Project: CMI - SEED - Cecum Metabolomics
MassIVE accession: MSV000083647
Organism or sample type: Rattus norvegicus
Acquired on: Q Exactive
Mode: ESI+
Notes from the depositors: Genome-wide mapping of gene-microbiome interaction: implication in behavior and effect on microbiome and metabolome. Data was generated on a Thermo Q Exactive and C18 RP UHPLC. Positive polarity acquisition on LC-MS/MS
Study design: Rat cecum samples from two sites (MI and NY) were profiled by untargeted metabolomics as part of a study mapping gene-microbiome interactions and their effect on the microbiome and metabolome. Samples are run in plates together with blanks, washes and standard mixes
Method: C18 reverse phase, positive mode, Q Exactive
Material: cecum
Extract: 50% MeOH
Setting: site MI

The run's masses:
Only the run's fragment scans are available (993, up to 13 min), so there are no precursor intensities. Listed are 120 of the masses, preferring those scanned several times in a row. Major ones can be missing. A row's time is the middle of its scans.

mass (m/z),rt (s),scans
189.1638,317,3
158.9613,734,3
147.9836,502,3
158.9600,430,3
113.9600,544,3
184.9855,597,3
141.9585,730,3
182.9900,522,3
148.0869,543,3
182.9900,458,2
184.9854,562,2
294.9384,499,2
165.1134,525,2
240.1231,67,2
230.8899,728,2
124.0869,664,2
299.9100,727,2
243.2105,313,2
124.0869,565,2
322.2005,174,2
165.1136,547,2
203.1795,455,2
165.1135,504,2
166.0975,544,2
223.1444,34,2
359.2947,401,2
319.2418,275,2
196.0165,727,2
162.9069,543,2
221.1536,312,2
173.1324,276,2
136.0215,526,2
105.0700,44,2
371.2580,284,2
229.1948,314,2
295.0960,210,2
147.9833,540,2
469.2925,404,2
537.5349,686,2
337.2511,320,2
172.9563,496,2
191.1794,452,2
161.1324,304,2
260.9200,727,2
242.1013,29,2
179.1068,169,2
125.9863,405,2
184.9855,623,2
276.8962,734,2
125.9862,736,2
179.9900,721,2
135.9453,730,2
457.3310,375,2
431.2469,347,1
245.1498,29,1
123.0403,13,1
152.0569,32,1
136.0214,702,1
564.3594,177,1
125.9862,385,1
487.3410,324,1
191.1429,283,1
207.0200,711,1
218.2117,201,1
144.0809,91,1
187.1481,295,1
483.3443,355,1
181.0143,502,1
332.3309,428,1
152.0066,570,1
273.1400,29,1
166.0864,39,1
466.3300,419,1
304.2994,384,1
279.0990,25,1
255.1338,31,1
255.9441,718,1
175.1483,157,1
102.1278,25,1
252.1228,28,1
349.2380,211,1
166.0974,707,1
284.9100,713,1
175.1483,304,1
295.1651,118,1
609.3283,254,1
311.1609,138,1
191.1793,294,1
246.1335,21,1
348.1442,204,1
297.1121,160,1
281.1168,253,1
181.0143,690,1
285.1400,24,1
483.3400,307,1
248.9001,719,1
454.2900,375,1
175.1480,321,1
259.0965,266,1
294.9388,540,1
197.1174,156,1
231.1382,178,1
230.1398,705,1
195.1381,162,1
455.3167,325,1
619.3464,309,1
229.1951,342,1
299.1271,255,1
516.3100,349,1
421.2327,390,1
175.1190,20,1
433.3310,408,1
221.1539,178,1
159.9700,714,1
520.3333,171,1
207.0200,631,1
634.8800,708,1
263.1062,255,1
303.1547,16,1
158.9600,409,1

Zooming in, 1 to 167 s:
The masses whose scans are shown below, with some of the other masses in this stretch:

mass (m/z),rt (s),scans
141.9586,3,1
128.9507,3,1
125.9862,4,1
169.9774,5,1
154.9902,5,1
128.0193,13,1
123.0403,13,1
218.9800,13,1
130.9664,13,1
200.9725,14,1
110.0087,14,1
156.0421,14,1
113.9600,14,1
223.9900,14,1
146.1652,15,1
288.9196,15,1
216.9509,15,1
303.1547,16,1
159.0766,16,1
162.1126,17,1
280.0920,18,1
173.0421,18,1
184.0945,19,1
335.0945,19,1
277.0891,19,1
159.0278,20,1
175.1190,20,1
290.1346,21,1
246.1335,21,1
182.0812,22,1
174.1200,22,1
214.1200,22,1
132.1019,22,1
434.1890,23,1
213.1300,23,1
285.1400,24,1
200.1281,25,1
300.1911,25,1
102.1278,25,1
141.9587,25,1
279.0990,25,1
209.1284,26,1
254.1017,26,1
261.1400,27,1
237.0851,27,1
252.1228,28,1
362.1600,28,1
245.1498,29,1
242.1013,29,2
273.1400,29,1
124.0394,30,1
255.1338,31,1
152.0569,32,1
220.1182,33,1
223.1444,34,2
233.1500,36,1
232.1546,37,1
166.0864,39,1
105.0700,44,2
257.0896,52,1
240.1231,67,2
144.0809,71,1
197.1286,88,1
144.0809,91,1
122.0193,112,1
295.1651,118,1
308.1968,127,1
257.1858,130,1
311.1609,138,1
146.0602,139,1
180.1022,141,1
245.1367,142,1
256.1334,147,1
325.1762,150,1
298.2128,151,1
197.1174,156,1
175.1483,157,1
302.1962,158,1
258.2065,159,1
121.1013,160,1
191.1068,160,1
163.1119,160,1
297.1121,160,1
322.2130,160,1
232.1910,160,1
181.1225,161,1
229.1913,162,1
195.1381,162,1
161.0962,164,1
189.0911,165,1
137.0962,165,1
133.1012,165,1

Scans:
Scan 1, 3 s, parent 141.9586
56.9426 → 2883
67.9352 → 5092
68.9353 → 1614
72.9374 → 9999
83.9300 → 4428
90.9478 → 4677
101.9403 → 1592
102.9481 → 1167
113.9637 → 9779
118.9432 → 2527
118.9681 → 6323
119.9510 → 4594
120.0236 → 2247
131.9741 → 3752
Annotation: Reads as inorganic or metal-containing ion. Estimated probability 0.80.

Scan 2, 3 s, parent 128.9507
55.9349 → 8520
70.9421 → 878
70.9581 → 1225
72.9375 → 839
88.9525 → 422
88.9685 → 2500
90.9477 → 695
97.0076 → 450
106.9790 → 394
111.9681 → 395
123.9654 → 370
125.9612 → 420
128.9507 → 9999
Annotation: Reads as inorganic or metal-containing ion. Estimated probability 0.80.

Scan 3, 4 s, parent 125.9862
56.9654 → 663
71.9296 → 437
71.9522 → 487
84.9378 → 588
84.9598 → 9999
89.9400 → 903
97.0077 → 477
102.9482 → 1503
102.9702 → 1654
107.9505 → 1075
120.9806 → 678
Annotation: Reads as inorganic or metal-containing ion. Estimated probability 0.80.

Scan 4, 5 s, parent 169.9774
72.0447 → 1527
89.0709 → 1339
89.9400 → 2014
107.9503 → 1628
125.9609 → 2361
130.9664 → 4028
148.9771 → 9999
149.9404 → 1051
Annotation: Reads as inorganic or metal-containing ion. Estimated probability 0.80.

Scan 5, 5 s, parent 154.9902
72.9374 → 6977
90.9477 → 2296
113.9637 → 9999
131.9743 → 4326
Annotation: Reads as inorganic or metal-containing ion. Estimated probability 0.80.

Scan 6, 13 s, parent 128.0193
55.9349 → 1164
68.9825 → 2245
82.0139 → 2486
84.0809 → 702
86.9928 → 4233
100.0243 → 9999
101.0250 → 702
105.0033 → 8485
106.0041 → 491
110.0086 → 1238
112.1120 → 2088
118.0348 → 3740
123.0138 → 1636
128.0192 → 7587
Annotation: Probably not a sample metabolite as such: magnesium adduct ion, MgC3H6NO3+. Estimated probability 0.73.

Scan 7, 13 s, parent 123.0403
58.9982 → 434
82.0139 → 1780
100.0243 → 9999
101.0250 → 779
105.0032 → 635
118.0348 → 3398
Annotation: Probably not a sample metabolite as such: magnesium adduct ion, MgC4H7N2O+. Estimated probability 0.89.

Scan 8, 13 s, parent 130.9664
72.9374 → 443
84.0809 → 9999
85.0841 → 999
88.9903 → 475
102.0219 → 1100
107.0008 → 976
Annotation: Probably not a sample metabolite as such: iron adduct ion, FeC2H5NO2+. This scan alone may not settle the call. Estimated probability 0.95.

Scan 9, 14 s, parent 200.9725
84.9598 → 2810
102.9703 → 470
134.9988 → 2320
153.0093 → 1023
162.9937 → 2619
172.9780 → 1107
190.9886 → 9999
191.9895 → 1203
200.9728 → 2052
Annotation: Probably not a sample metabolite as such: magnesium adduct ion, MgC8H3NO2S+. Estimated probability 0.62.

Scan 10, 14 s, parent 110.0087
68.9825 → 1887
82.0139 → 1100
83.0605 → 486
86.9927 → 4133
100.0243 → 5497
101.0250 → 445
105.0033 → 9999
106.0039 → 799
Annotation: Probably not a sample metabolite as such: magnesium adduct ion, MgC3H4NO2+. Estimated probability 0.96.

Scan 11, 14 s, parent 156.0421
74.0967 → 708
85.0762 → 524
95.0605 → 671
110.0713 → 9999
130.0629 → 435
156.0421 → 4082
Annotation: Reads as inorganic or metal-containing ion. This scan alone may not settle the call. Estimated probability 0.78.

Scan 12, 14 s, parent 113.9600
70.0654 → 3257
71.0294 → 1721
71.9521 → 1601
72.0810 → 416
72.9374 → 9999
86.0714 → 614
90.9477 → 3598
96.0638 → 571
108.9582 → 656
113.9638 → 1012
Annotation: Reads as inorganic or metal-containing ion. Estimated probability 0.80.

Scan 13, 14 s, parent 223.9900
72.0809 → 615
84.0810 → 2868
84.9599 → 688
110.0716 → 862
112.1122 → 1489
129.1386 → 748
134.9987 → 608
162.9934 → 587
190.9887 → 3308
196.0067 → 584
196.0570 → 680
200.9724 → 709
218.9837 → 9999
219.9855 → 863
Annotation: No formula scored well. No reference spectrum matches.

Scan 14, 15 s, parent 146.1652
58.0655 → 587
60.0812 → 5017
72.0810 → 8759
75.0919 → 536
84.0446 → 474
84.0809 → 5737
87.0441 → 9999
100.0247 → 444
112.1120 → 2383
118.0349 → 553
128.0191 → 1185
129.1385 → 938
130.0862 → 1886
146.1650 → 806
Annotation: Ion formula C7H20N3+; adduct and structure open.

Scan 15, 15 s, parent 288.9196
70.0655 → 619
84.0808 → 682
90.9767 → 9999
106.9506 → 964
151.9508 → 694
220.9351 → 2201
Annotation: Reads as inorganic or metal-containing ion. Estimated probability 0.80.

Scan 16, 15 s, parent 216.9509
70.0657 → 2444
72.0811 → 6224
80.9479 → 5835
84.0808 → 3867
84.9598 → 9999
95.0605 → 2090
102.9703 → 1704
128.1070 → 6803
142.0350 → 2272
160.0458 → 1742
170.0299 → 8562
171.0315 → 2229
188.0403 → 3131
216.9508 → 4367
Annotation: No formula scored well. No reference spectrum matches.

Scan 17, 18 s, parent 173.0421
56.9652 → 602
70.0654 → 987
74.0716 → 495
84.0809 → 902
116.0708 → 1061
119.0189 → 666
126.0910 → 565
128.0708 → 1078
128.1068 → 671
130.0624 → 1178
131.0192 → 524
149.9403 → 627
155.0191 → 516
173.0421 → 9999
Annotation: No formula scored well. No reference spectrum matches.

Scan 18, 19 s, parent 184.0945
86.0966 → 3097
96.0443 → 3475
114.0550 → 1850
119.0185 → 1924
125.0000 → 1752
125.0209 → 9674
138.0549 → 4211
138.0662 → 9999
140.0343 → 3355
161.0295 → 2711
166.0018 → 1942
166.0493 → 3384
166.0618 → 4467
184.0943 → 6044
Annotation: Ion formula probably C7H15NNaO3+.

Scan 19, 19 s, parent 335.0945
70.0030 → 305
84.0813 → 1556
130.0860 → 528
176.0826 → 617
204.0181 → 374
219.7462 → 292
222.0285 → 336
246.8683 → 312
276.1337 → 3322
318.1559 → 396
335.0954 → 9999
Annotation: Low-mass fragments fit 130.0860 C6H12NO2+, 84.0813 C5H10N+. Possible markers: 84.0813 (lysine or pipecolate immonium). No formula scored well. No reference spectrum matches.

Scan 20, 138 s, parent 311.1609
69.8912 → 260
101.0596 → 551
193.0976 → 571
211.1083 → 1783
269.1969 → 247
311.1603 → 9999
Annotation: Ion formula probably C15H23N2O5+. This scan alone may not settle the call. Estimated probability 0.70.
Peaks: 311.1603 C15H23N2O5+ precursor | 211.1083 C10H15N2O3+ | 193.0976 C10H13N2O2+ | 101.0596 C5H9O2+

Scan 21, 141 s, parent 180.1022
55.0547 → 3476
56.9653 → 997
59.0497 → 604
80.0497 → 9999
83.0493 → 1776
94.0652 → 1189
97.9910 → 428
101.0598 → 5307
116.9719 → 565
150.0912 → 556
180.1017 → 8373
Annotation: Ion formula C10H14NO2+; adduct and structure open. Estimated probability 1.00.
Peaks: 180.1017 C10H14NO2+ precursor | 150.0912 C9H12NO+ loss of CH2O | 101.0598 C5H9O2+ loss of C5H5N | 94.0652 C6H8N+ loss of C4H6O2 | 83.0493 C5H7O+ loss of C5H7NO | 80.0497 C5H6N+ | 59.0497 C3H7O+ | 55.0547 C4H7+
Candidates for C10H14NO2 [M]+, with the chance of each: 0.29 carboxybutylpyridinium, O=C(O)CCCC[n+]1ccccc1 | 0.71 none of these

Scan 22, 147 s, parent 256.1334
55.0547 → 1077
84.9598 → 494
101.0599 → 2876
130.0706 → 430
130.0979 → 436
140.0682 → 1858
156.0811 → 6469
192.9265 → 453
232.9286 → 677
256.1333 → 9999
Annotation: C16H18NO2+; most likely C16H18NO2 as [M]+. No structure assigned. Estimated probability 0.94.
Peaks: 256.1333 C16H18NO2+ precursor | 156.0811 C11H10N+ | 101.0599 C5H9O2+ | 55.0547 C4H7+
Candidates for C16H18NO2 [M]+, with the chance of each: 0.18 O=C(O)CCCC[n+]1ccc(-c2ccccc2)cc1 (in silico) | 0.03 O=C(O)CCCC[n+]1cccc(-c2ccccc2)c1 (in silico) | 0.79 none of these

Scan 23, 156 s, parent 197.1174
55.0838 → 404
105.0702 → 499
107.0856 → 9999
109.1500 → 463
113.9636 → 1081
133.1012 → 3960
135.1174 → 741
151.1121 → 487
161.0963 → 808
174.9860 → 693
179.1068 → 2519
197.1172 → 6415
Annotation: Level 3: C11H16O3 | [M+H]+ | Loliolide or isomer | O1C(=O)C=C2C(C)(C)CC(O)CC12C. (Organoheterocyclic compounds / Benzofurans).
Peaks: 197.1172 C11H17O3+ precursor | 179.1068 C11H15O2+ loss of H2O | 161.0963 C11H13O+ loss of 2 H2O | 151.1121 C10H15O+ loss of CH2O2 | 135.1174 C10H15+ loss of CH2O3 | 133.1012 C10H13+ loss of CH2O2 + H2O | 107.0856 C8H11+ loss of C3H6O3 | 105.0702 C8H9+ loss of C3H8O3

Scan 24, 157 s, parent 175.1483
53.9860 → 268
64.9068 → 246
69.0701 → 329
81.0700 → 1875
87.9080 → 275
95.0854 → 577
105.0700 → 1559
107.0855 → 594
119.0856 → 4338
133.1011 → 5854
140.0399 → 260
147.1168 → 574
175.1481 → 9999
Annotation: Ion formula C13H19+; adduct and structure open. Estimated probability 1.00.
Peaks: 175.1481 C13H19+ precursor | 147.1168 C11H15+ loss of C2H4 | 133.1011 C10H13+ loss of C3H6 | 119.0856 C9H11+ loss of C4H8 | 107.0855 C8H11+ loss of C5H8 | 105.0700 C8H9+ loss of C5H10 | 95.0854 C7H11+ loss of C6H8 | 81.0700 C6H9+ loss of C7H10 | 69.0701 C5H9+
Candidates for C13H20O [M+H-H2O]+, with the chance of each: 0.12 2,5,5-trimethyl-1,3,6,7-tetrahydronaphthalen-2-ol, CC1(O)CC=C2C(=CCCC2(C)C)C1 | 0.03 CC1=CC2=CC(O)CC(C)(C)C2CC1 (in silico) | 0.85 none of these

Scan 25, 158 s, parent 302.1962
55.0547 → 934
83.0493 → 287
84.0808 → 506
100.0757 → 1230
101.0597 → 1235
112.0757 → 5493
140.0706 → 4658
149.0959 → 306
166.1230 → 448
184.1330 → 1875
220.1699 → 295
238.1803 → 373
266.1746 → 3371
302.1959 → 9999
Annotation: C15H28NO5+; most likely C15H27NO5 as [M+H]+. No structure assigned. Estimated probability 0.93. Class: Fatty Acyls.
Peaks: 302.1959 C15H28NO5+ precursor | 266.1746 C15H24NO3+ loss of 2 H2O | 238.1803 C14H24NO2+ loss of CH2O2 + H2O | 220.1699 C14H22NO+ | 184.1330 C10H18NO2+ | 166.1230 C10H16NO+ | 149.0959 C10H13O+ | 140.0706 C7H10NO2+ | 112.0757 C6H10NO+ | 101.0597 C5H9O2+ | 100.0757 C5H10NO+ | 84.0808 C5H10N+ | 83.0493 C5H7O+ | 55.0547 C4H7+

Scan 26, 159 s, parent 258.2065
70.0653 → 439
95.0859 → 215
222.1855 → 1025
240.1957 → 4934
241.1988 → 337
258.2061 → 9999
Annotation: C14H28NO3+; most likely C14H27NO3 as [M+H]+. No structure assigned. Estimated probability 0.95.
Peaks: 258.2061 C14H28NO3+ precursor | 240.1957 C14H26NO2+ loss of H2O | 222.1855 C14H24NO+ loss of 2 H2O | 95.0859 C7H11+ | 70.0653 C4H8N+
Candidates for C14H27NO3 [M+H]+, with the chance of each: 0.21 CC1NC(CCCCCCCC(=O)O)CCC1O | 0.79 none of these

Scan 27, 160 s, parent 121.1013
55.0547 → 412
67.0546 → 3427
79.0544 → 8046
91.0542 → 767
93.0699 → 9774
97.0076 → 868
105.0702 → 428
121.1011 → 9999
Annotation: Ion formula C9H13+; adduct and structure open. Estimated probability 1.00.
Peaks: 121.1011 C9H13+ precursor | 105.0702 C8H9+ loss of CH4 | 93.0699 C7H9+ loss of C2H4 | 91.0542 C7H7+ loss of C2H6 | 79.0544 C6H7+ loss of C3H6 | 67.0546 C5H7+ loss of C4H6 | 55.0547 C4H7+ loss of C5H6

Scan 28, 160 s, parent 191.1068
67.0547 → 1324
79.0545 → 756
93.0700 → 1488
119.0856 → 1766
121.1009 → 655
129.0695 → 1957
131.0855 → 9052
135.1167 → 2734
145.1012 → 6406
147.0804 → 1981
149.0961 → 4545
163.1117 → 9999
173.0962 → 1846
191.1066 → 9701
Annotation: Ion formula C12H15O2+; adduct and structure open. Estimated probability 1.00.
Peaks: 191.1066 C12H15O2+ precursor | 173.0962 C12H13O+ loss of H2O | 163.1117 C11H15O+ loss of CO | 149.0961 C10H13O+ loss of C2H2O | 147.0804 C10H11O+ loss of C2H4O | 145.1012 C11H13+ loss of CH2O2 | 135.1167 C10H15+ loss of C2O2 | 131.0855 C10H11+ loss of C2H4O2 | 129.0695 C10H9+ loss of C2H6O2 | 121.1009 C9H13+ loss of C3H2O2 | 119.0856 C9H11+ loss of C3H4O2 | 93.0700 C7H9+ loss of C5H6O2 | 79.0545 C6H7+ | 67.0547 C5H7+

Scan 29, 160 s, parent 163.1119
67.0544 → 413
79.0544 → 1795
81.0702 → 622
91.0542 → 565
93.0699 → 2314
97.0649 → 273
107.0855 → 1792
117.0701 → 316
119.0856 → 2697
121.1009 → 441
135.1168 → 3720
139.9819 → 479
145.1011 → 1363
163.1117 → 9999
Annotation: Ion formula C11H15O+; adduct and structure open. Estimated probability 1.00.
Peaks: 163.1117 C11H15O+ precursor | 145.1011 C11H13+ loss of H2O | 135.1168 C10H15+ loss of CO | 121.1009 C9H13+ loss of C2H2O | 119.0856 C9H11+ loss of C2H4O | 117.0701 C9H9+ loss of C2H6O | 107.0855 C8H11+ loss of C3H4O | 97.0649 C6H9O+ loss of C5H6 | 93.0699 C7H9+ loss of C4H6O | 91.0542 C7H7+ loss of C4H8O | 81.0702 C6H9+ loss of C5H6O | 79.0544 C6H7+ loss of C5H8O | 67.0544 C5H7+ loss of C6H8O

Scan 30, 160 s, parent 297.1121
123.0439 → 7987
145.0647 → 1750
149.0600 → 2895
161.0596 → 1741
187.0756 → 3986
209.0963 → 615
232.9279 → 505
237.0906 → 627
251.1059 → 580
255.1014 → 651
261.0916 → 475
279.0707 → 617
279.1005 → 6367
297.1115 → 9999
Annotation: C18H17O4+; most likely C18H16O4 as [M+H]+. No structure assigned. Estimated probability 0.90.
Peaks: 297.1115 C18H17O4+ precursor | 261.0916 C18H13O2+ loss of 2 H2O | 255.1014 C16H15O3+ loss of C2H2O | 251.1059 C17H15O2+ loss of CH2O2 | 237.0906 C16H13O2+ loss of C2H4O2 | 209.0963 C15H13O+ loss of C3H4O3 | 187.0756 C12H11O2+ | 161.0596 C10H9O2+ | 149.0600 C9H9O2+ | 145.0647 C10H9O+ | 123.0439 C7H7O2+
Candidates, with the chance of each: 0.30 Oc1cc(O)cc(C=CC=CC=Cc2cc(O)cc(O)c2)c1 as [M+H]+ | 0.04 4'-Hydroxyenterolactone, O=C1OCC(Cc2ccc(O)c(O)c2)C1Cc1cccc(O)c1 as [M+H-H2O]+ | 0.66 none of these

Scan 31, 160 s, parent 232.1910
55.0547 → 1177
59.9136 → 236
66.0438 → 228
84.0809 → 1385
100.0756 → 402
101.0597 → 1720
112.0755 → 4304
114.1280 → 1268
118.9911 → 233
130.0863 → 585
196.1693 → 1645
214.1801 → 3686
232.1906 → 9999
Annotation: C12H26NO3+; most likely C12H25NO3 as [M+H]+. No structure assigned. Estimated probability 0.99.
Peaks: 232.1906 C12H26NO3+ precursor | 214.1801 C12H24NO2+ loss of H2O | 196.1693 C12H22NO+ loss of 2 H2O | 130.0863 C6H12NO2+ | 114.1280 C7H16N+ | 112.0755 C6H10NO+ | 101.0597 C5H9O2+ | 100.0756 C5H10NO+ | 84.0809 C5H10N+ | 55.0547 C4H7+

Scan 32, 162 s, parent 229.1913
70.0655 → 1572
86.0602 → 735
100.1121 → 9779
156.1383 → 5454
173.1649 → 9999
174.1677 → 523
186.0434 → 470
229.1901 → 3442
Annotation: [M+H]+ of C12H24N2O2, probably N-[6-(propanoylamino)hexyl]propanamide, CCC(=O)NCCCCCCNC(=O)CC. Estimated probability 0.73. Class: Carboxylic acids and derivatives.
Peaks: 229.1901 C12H25N2O2+ precursor | 173.1649 C9H21N2O+ (*NCCCCCCNC(=O)CC) | 156.1383 C9H18NO+ (*CCCCCCNC(=O)CC) | 100.1121 C6H14N+ | 86.0602 C4H8NO+ (*CNC(=O)CC) | 70.0655 C4H8N+
Candidates for C12H24N2O2 [M+H]+, with the chance of each: 0.73 N-[6-(propanoylamino)hexyl]propanamide, CCC(=O)NCCCCCCNC(=O)CC | 0.27 none of these

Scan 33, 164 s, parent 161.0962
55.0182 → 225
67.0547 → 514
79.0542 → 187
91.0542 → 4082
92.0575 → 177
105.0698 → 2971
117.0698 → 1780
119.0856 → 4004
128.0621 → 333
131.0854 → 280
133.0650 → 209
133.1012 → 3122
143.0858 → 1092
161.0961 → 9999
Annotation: Ion formula C11H13O+; adduct and structure open. Estimated probability 1.00.
Peaks: 161.0961 C11H13O+ precursor | 143.0858 C11H11+ loss of H2O | 133.1012 C10H13+ loss of CO | 133.0650 C9H9O+ loss of C2H4 | 131.0854 C10H11+ loss of CH2O | 119.0856 C9H11+ loss of C2H2O | 117.0698 C9H9+ loss of C2H4O | 105.0698 C8H9+ loss of C3H4O | 91.0542 C7H7+ loss of C4H6O | 79.0542 C6H7+ loss of C5H6O | 67.0547 C5H7+ loss of C6H6O | 55.0182 C3H3O+

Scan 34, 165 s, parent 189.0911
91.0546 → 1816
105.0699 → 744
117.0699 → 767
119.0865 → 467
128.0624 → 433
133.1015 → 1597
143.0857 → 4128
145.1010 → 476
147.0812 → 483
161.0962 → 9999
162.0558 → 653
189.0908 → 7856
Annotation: Ion formula C12H13O2+; adduct and structure open. Estimated probability 1.00.
Peaks: 189.0908 C12H13O2+ precursor | 161.0962 C11H13O+ loss of CO | 147.0812 C10H11O+ loss of C2H2O | 145.1010 C11H13+ loss of CO2 | 143.0857 C11H11+ loss of CH2O2 | 133.1015 C10H13+ loss of C2O2 | 119.0865 C9H11+ loss of C3H2O2 | 117.0699 C9H9+ loss of C3H4O2 | 105.0699 C8H9+ loss of C4H4O2 | 91.0546 C7H7+ loss of C5H6O2

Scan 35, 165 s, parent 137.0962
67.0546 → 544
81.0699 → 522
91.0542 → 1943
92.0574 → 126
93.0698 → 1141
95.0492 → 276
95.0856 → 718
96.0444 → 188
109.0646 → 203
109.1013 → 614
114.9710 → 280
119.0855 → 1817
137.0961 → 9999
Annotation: Ion formula C9H13O+; adduct and structure open. Estimated probability 1.00.
Peaks: 137.0961 C9H13O+ precursor | 119.0855 C9H11+ loss of H2O | 109.1013 C8H13+ loss of CO | 109.0646 C7H9O+ loss of C2H4 | 95.0856 C7H11+ loss of C2H2O | 95.0492 C6H7O+ loss of C3H6 | 93.0698 C7H9+ loss of C2H4O | 91.0542 C7H7+ loss of C2H6O | 81.0699 C6H9+ loss of C3H4O | 67.0546 C5H7+ loss of C4H6O

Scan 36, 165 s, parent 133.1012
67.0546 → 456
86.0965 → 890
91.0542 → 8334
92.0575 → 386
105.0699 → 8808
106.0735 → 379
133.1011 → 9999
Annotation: Precursor ion composition C10H13+; no structure assigned.
Peaks: 133.1011 C10H13+ precursor | 105.0699 C8H9+ loss of C2H4 | 91.0542 C7H7+ loss of C3H6 | 67.0546 C5H7+ loss of C5H6

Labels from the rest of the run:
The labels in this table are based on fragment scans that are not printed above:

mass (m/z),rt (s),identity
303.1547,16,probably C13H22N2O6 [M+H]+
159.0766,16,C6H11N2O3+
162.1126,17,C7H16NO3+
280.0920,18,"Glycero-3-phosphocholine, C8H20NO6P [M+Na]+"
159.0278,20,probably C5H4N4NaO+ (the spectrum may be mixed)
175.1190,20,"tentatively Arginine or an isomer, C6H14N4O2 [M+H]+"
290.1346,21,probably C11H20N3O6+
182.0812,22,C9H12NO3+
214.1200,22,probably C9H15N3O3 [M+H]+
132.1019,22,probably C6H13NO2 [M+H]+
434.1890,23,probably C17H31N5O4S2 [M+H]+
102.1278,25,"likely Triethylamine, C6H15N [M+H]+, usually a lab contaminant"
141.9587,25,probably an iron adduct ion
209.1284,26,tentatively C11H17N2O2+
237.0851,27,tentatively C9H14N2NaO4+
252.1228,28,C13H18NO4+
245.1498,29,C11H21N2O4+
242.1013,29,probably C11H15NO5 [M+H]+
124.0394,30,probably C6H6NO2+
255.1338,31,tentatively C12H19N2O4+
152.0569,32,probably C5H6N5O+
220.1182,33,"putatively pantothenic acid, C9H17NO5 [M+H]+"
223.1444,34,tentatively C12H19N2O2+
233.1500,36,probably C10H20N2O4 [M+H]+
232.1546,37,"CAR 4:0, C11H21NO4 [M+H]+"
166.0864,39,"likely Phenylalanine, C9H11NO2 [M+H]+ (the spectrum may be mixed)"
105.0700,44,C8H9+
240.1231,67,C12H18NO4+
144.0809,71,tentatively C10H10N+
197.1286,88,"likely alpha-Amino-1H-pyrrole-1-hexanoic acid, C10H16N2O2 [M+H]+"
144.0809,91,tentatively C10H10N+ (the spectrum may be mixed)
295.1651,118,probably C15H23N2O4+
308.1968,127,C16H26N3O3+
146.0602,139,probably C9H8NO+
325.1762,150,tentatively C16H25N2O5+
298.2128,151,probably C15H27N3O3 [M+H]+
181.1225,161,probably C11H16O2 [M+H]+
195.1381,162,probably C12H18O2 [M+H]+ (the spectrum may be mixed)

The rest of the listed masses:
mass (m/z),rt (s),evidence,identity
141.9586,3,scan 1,probably an inorganic or metal-containing ion
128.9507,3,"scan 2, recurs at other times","probably an inorganic or metal-containing ion (perhaps background, or a peak's tail)"
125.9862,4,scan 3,probably an inorganic or metal-containing ion
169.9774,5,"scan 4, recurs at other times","probably an inorganic or metal-containing ion (perhaps background, or a peak's tail)"
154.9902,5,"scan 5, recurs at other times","probably an inorganic or metal-containing ion (perhaps background, or a peak's tail)"
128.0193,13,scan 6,probably a magnesium adduct ion
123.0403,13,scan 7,probably a magnesium adduct ion
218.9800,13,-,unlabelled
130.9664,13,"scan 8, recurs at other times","probably an iron adduct ion (perhaps background, or a peak's tail)"
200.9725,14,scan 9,probably a magnesium adduct ion
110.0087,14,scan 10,probably a magnesium adduct ion
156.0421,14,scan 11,probably an inorganic or metal-containing ion
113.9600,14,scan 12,probably an inorganic or metal-containing ion
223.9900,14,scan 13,unlabelled
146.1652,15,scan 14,probably C7H20N3+
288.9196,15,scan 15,probably an inorganic or metal-containing ion
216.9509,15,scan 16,unlabelled
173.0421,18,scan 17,unlabelled
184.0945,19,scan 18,tentatively C7H15NNaO3+
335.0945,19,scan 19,unlabelled
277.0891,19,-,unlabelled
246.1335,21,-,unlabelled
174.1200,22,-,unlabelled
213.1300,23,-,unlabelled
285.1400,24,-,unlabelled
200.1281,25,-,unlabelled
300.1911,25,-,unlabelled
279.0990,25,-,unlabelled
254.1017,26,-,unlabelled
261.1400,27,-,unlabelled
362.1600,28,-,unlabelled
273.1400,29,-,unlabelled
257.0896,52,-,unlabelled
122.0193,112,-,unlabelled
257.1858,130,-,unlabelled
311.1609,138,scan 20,tentatively C15H23N2O5+
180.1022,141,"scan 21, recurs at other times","C10H14NO2+ (perhaps background, or a peak's tail)"
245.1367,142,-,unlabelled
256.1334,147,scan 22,probably C16H18NO2 [M]+
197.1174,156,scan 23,"tentatively Loliolide or an isomer, C11H16O3 [M+H]+"
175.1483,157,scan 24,C13H19+
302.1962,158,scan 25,probably C15H27NO5 [M+H]+
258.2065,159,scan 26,probably C14H27NO3 [M+H]+
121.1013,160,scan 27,C9H13+
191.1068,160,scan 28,C12H15O2+
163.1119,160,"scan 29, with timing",probably [M+H-H2O]+ of the molecule that gives 181.1225 (C11H16O2)
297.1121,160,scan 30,probably C18H16O4 [M+H]+
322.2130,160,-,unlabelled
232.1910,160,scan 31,probably C12H25NO3 [M+H]+
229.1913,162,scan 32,"likely N-[6-(propanoylamino)hexyl]propanamide, C12H24N2O2 [M+H]+"
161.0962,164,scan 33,C11H13O+
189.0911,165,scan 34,C12H13O2+
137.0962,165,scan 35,C9H13O+
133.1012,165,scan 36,C10H13+

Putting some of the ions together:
- At 161 s, 2 masses probably come from one molecule, C11H16O2: 181.1225 [M+H]+ and 163.1119 [M+H-H2O]+.